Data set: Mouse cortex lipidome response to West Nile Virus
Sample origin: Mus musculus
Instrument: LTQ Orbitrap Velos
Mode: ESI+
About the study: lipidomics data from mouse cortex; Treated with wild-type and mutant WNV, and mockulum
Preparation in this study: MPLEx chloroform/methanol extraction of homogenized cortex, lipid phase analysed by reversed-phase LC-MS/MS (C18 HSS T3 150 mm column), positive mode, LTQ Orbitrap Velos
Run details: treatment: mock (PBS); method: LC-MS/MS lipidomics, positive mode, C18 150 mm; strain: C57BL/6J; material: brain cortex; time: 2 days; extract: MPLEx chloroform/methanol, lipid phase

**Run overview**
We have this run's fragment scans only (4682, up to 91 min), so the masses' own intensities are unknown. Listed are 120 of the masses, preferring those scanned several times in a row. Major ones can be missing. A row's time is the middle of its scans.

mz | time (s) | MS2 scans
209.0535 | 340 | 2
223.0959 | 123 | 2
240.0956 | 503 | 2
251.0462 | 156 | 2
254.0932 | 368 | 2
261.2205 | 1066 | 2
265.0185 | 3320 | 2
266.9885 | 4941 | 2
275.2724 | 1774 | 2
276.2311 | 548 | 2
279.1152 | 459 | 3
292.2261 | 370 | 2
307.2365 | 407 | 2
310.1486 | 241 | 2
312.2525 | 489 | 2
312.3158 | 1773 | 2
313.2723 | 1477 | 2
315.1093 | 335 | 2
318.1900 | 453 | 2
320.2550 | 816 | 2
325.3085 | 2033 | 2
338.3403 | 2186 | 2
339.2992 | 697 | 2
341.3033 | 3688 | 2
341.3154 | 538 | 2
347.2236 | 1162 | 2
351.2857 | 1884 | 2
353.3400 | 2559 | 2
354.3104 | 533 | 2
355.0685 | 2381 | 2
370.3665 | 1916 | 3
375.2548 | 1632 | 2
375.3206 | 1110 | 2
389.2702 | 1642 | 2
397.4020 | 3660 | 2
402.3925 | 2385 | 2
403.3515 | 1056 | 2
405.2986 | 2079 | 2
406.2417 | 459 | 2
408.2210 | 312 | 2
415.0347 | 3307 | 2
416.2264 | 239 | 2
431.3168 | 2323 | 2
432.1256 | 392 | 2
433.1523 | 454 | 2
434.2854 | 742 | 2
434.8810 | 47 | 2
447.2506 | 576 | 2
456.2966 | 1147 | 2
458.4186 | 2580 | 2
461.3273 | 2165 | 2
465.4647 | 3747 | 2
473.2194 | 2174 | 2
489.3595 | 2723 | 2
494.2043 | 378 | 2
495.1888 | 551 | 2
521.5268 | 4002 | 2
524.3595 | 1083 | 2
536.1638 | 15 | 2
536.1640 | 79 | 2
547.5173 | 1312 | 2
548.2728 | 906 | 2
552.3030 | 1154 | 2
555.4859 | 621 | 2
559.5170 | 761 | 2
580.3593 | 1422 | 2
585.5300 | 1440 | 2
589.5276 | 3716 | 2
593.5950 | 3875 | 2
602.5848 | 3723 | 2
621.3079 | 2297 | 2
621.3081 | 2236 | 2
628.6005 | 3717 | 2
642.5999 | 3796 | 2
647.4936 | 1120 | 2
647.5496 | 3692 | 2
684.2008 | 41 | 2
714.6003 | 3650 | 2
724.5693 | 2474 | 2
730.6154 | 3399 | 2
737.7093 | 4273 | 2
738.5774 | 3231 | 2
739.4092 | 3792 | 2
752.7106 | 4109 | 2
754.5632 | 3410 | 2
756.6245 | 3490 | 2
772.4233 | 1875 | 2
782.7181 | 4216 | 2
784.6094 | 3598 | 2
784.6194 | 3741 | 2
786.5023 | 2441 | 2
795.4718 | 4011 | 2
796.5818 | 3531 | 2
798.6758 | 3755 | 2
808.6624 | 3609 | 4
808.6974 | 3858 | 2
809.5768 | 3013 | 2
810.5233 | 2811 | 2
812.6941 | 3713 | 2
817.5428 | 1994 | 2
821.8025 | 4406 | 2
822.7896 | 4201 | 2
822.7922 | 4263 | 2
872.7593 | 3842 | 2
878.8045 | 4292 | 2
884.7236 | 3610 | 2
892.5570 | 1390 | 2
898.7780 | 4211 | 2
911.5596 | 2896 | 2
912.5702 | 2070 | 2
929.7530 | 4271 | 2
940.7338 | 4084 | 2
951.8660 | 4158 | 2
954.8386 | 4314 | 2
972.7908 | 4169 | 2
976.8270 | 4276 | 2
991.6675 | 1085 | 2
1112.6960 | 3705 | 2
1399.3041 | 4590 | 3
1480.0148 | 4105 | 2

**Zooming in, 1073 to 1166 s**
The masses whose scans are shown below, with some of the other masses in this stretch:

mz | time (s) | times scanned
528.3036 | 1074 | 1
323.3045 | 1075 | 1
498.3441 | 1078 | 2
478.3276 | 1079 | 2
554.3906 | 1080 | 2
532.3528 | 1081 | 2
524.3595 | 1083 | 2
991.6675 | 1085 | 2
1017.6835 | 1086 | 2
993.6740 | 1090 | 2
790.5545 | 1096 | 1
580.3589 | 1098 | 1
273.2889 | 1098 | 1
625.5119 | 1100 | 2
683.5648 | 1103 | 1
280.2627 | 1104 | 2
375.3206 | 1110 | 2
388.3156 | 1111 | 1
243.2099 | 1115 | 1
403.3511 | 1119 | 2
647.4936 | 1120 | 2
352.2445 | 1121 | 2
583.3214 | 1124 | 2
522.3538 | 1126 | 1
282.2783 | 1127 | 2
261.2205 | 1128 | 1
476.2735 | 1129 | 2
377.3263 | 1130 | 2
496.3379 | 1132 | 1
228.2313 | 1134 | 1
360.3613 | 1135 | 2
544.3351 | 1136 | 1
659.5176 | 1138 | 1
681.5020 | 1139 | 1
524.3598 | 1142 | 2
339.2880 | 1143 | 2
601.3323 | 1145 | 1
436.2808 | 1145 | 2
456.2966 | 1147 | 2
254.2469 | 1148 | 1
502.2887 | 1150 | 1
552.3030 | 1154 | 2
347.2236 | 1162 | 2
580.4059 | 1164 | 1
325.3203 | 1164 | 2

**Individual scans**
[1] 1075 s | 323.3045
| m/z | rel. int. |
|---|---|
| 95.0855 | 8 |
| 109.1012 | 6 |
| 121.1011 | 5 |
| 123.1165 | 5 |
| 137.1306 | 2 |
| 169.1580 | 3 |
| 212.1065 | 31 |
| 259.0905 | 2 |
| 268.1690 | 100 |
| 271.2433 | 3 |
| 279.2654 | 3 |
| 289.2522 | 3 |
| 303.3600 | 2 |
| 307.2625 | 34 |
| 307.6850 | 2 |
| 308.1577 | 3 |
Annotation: Best ion formula, uncertain: C20H39N2O+. This ion alone may not settle the call. Some main peaks are unassigned, so the spectrum may be mixed.

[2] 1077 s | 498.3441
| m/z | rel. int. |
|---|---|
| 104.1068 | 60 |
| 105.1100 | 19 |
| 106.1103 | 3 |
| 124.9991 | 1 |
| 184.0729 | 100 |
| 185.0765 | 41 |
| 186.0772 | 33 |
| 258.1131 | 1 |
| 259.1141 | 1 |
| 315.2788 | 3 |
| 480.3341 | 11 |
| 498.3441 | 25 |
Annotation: Best ion formula, uncertain: C24H51NO7P+. The selected precursor is its M+2 isotope peak. Confidence 0.83.

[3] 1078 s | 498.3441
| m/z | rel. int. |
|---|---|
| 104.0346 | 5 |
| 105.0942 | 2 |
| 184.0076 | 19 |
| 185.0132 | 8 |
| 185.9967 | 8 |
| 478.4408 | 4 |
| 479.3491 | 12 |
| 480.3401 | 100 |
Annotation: Best ion formula, uncertain: C24H51NO7P+. The selected precursor is its M+2 isotope peak.

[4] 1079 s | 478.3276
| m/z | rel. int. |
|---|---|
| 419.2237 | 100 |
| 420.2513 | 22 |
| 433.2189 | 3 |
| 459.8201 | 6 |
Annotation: Best ion formula, uncertain: C24H49NO6P+.

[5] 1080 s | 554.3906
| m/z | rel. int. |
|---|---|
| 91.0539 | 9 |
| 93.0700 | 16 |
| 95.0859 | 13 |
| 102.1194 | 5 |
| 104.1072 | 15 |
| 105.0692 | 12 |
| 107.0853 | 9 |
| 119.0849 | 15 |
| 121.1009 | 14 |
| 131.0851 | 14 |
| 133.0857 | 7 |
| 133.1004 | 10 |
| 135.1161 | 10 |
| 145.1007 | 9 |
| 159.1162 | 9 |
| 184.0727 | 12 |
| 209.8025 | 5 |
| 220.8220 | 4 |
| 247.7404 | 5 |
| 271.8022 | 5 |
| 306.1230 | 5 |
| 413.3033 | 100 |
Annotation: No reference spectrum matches. No formula scored well. By mass alone: 159.1162 C12H15+, 145.1007 C11H13+, 135.1161 C10H15+, 133.1004 C10H13+, 133.0857 C6H13O3+, 131.0851 C10H11+, 121.1009 C9H13+, 119.0849 C9H11+, 107.0853 C8H11+, 105.0692 C8H9+, 104.1072 C5H14NO+, 95.0859 C7H11+, 93.0700 C7H9+, 91.0539 C7H7+.

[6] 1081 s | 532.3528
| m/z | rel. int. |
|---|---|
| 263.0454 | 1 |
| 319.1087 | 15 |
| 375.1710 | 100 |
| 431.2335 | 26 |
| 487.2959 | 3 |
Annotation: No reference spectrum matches. Candidate ion formulas, none certain: C31H51NO4P+ 0.82. The first would be C31H50NO4P as [M+H]+. Under C31H51NO4P+: assigned ions: 431.2335 C25H36O4P+, 375.1710 C21H28O4P+, 319.1087 C17H20O4P+.

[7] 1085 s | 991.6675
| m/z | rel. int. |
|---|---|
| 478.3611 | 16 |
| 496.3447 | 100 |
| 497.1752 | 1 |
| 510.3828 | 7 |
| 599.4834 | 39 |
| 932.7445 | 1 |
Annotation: Composition C48H101N2O14P2+; not identified further. This scan alone may not settle the call. Confidence 0.97.
Peak assignments:
  510.3828: C26H58NO4P2+

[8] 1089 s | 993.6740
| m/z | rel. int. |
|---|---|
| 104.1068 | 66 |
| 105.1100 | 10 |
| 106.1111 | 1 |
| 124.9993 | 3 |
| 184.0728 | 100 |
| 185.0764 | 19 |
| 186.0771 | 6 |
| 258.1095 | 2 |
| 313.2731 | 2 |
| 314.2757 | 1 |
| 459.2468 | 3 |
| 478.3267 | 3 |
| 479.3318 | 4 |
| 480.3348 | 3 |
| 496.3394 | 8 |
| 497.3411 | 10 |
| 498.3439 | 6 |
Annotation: Best ion formula, uncertain: C48H101N2O14P2+. The selected precursor is its M+2 isotope peak. Confidence 0.58.

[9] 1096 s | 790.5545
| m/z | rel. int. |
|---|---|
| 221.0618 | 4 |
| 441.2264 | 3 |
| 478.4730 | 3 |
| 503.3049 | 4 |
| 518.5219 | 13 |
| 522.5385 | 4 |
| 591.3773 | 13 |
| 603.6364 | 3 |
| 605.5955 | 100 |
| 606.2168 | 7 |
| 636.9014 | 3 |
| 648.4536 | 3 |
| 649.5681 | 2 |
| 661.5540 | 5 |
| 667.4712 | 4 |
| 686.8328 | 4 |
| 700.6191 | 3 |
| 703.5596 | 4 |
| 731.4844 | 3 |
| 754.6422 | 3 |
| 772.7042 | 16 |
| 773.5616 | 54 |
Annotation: Best ion formula, uncertain: C42H81NO10P+. This scan alone may not settle the call.

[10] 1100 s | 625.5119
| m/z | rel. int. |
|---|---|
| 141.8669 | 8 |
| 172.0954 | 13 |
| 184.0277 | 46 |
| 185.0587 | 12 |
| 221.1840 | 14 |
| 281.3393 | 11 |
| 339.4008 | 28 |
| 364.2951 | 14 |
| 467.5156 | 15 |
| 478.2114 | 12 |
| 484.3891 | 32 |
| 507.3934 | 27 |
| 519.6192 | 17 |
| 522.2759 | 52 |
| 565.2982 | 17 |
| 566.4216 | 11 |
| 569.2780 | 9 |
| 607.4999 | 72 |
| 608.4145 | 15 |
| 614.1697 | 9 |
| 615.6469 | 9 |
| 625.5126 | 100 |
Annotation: Best ion formula, uncertain: C36H69N2O6+. This ion alone may not settle the call.

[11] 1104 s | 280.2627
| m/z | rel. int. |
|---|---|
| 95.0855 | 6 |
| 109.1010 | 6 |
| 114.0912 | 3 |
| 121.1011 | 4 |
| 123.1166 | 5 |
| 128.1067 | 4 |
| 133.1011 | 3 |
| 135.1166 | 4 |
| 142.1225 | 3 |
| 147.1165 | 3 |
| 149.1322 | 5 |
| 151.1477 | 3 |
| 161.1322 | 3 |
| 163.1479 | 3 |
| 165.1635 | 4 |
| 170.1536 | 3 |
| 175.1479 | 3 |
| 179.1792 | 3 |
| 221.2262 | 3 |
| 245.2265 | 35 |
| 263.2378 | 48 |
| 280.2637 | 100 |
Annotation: Composition C18H34NO+; not identified further. Confidence 1.00.
Peak assignments:
  95.0855: C7H11+
  109.1010: C8H13+
  114.0912: C6H12NO+
  121.1011: C9H13+
  123.1166: C9H15+
  128.1067: C7H14NO+
  133.1011: C10H13+
  135.1166: C10H15+
  142.1225: C8H16NO+
  147.1165: C11H15+
  149.1322: C11H17+
  151.1477: C11H19+
  163.1479: C12H19+
  165.1635: C12H21+
  170.1536: C10H20NO+
  179.1792: C13H23+
  221.2262: C16H29+ loss of C2H5NO
  245.2265: C18H29+ loss of H2O + NH3
  280.2637: C18H34NO+ (precursor)

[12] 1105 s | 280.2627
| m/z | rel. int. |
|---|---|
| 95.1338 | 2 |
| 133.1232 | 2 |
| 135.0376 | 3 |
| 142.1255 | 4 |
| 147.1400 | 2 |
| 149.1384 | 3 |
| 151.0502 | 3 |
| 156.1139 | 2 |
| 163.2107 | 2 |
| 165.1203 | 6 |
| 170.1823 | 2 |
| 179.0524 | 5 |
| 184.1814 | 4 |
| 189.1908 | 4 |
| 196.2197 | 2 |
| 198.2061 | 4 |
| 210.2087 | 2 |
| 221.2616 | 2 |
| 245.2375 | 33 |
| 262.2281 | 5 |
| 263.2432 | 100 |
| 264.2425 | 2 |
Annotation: Composition C18H34NO+; not identified further. This scan alone may not settle the call. Some main peaks are unassigned, so the spectrum may be mixed.

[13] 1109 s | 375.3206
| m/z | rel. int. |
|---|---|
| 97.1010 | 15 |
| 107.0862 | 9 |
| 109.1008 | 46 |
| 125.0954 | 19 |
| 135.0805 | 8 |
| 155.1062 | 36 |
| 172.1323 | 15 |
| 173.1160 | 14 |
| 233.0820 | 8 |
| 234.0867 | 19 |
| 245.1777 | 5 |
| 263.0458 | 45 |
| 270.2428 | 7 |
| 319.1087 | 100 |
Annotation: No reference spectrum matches. No formula scored well. By mass alone: 155.1062 C9H15O2+, 135.0805 C9H11O+, 109.1008 C8H13+, 97.1010 C7H13+.

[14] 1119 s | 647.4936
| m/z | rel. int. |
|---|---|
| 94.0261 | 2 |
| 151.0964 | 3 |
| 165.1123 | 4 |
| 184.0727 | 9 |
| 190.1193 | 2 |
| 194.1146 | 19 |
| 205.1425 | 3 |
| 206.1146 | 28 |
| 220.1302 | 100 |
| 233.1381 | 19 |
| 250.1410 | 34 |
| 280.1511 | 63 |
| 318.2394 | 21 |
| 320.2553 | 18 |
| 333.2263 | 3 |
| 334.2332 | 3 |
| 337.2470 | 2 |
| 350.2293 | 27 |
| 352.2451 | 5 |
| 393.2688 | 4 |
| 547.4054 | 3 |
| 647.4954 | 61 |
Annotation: C36H68N2NaO6+; most likely C36H68N2O6 as [M+Na]+. No structure assigned. Confidence 0.76.
Peak assignments:
  165.1123: C7H17O4+
  194.1146: C9H17NNaO2+
  206.1146: C10H17NNaO2+
  220.1302: C11H19NNaO2+
  233.1381: C11H21O5+
  250.1410: C12H21NNaO3+
  280.1511: C13H23NNaO4+
  318.2394: C18H33NNaO2+
  320.2553: C18H35NNaO2+
  350.2293: C18H33NNaO4+
  352.2451: C18H35NNaO4+
  647.4954: C36H68N2NaO6+ (precursor)

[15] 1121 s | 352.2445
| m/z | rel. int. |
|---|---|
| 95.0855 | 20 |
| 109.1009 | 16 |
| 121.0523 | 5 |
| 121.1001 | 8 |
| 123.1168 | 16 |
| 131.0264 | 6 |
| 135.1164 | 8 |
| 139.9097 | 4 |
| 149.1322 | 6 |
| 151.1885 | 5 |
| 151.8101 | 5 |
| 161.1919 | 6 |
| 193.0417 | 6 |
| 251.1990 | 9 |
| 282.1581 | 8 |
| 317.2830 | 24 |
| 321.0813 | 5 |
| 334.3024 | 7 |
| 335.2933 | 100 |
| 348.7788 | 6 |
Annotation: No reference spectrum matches. No formula scored well. By mass alone: 149.1322 C11H17+, 135.1164 C10H15+, 123.1168 C9H15+, 109.1009 C8H13+, 95.0855 C7H11+.

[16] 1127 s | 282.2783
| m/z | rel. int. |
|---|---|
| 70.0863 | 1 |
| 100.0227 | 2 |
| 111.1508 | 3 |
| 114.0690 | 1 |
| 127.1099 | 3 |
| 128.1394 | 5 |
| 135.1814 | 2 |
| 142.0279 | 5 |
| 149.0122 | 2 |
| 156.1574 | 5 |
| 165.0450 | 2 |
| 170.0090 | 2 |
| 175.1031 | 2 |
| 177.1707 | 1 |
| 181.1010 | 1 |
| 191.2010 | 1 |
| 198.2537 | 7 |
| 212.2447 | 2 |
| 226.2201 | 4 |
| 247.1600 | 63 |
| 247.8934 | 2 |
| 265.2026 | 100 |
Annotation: Composition C18H36NO+; not identified further. This scan alone may not settle the call. Some main peaks are unassigned, so the spectrum may be mixed.

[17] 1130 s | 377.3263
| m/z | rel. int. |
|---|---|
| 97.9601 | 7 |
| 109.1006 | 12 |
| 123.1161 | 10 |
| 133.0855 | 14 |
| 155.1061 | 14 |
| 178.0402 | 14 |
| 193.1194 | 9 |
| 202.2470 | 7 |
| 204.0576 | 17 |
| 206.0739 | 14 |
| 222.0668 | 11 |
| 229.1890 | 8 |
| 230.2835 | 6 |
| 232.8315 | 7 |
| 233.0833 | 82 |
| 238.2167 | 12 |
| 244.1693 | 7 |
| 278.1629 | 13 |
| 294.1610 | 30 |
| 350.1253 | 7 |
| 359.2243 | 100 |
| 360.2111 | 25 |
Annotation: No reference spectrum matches. No formula scored well. By mass alone: 155.1061 C9H15O2+, 133.0855 C6H13O3+, 123.1161 C9H15+, 109.1006 C8H13+.

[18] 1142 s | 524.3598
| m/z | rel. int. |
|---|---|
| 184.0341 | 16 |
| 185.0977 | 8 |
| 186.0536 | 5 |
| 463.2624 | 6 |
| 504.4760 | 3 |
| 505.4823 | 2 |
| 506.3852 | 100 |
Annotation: Best ion formula, uncertain: C26H53NO7P+. The selected precursor is its M+2 isotope peak.

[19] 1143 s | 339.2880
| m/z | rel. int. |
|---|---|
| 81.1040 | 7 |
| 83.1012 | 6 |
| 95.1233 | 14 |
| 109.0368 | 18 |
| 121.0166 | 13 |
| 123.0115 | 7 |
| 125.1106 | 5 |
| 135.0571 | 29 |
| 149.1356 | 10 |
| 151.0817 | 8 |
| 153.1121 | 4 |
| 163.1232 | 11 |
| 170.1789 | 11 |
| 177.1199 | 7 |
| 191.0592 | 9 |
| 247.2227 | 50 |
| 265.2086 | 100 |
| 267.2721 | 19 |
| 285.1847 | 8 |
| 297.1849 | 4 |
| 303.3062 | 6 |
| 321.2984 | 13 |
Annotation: Composition C21H39O3+; not identified further. This scan alone may not settle the call. Some main peaks are unassigned, so the spectrum may be mixed.

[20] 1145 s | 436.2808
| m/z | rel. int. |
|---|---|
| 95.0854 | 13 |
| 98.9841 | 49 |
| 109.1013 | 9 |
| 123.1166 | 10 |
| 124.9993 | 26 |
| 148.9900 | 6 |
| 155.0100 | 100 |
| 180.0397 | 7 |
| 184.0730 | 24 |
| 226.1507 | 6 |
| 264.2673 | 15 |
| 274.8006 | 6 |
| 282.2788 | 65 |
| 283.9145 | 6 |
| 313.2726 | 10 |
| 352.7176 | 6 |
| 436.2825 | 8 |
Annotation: A weak lead: LPE O-16:2, C21H42NO6P, [M+H]+. Confidence 0.66.
Peak assignments:
  95.0854: C7H11+
  98.9841: H4O4P+
  109.1013: C8H13+
  123.1166: C9H15+
  124.9993: C2H6O4P+
  155.0100: C3H8O5P+
  184.0730: C5H15NO4P+
  264.2673: C18H34N+
  282.2788: C18H36NO+
  313.2726: C19H37O3+
  436.2825: C21H43NO6P+ (precursor)

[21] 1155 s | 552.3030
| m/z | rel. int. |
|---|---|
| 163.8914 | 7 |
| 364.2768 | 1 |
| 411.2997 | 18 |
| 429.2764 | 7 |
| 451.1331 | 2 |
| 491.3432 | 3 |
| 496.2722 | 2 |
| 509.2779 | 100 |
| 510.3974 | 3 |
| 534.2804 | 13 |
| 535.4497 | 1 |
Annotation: Composition C27H48NNaO7P+; not identified further. This scan alone may not settle the call. Some main peaks are unassigned, so the spectrum may be mixed.

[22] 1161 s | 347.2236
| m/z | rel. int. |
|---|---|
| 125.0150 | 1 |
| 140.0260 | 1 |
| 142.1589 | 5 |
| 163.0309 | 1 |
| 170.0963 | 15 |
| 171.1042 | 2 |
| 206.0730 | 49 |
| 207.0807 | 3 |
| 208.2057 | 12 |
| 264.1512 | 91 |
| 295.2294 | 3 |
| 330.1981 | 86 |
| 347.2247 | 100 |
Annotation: Best ion formula, uncertain: C21H32ClN2+. Confidence 0.66.
Peak assignments:
  142.1589: C9H20N+
  170.0963: C12H12N+
  206.0730: C12H13ClN+
  208.2057: C14H26N+
  264.1512: C16H23ClN+ loss of C5H9N
  330.1981: C21H29ClN+ loss of NH3
  347.2247: C21H32ClN2+ (precursor)

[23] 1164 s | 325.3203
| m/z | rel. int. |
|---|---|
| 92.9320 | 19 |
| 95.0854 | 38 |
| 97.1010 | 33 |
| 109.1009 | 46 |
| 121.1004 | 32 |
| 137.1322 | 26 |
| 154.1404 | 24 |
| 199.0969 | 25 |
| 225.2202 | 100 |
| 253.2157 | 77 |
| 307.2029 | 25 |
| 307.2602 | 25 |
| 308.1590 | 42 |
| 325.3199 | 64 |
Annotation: Best ion formula, uncertain: C20H41N2O+. This scan alone may not settle the call. Confidence 0.77.
Peak assignments:
  95.0854: C7H11+
  97.1010: C7H13+
  109.1009: C8H13+
  121.1004: C9H13+
  137.1322: C10H17+
  225.2202: C15H29O+
  325.3199: C20H41N2O+ (precursor)

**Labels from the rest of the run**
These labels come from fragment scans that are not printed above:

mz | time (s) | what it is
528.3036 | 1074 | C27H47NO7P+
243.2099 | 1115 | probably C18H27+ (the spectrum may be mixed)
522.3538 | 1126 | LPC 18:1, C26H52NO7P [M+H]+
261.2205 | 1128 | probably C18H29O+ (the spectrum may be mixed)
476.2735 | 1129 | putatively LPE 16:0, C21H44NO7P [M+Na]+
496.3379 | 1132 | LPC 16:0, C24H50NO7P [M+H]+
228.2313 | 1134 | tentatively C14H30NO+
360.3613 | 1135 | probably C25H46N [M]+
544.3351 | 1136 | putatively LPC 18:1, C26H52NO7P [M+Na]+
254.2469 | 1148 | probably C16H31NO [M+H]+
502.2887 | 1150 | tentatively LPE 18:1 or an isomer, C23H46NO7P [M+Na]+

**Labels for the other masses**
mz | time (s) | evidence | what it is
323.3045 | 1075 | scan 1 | tentatively C20H39N2O+ (the spectrum may be mixed)
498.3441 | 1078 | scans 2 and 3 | perhaps an isotope peak of C24H51NO7P+
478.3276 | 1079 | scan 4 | tentatively C24H49NO6P+
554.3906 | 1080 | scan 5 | unknown
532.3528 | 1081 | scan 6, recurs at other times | unknown (perhaps background, or a peak's tail)
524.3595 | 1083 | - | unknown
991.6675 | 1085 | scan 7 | probably C48H101N2O14P2+
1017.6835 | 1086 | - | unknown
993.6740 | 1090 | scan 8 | perhaps an isotope peak of C48H101N2O14P2+
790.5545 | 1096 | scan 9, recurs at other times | tentatively C42H81NO10P+ (perhaps background, or a peak's tail)
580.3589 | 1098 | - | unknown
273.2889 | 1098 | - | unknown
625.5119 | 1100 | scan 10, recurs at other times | tentatively C36H69N2O6+ (perhaps background, or a peak's tail)
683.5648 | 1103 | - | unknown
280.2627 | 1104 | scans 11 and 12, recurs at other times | C18H34NO+ (perhaps background, or a peak's tail)
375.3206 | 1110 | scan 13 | unknown
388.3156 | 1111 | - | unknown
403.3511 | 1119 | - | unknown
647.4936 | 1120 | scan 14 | probably C36H68N2O6 [M+Na]+
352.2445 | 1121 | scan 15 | unknown
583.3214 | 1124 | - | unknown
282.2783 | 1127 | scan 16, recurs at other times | probably C18H36NO+ (the spectrum may be mixed) (perhaps background, or a peak's tail)
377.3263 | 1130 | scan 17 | unknown
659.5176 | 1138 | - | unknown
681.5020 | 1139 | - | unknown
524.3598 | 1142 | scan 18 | perhaps an isotope peak of C26H53NO7P+
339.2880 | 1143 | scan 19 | probably C21H39O3+ (the spectrum may be mixed)
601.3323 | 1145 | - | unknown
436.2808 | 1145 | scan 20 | tentatively LPE O-16:2, C21H42NO6P [M+H]+
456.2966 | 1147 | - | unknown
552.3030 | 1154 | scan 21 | probably C27H48NNaO7P+ (the spectrum may be mixed)
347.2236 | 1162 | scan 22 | tentatively C21H32ClN2+
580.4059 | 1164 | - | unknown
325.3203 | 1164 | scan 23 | tentatively C20H41N2O+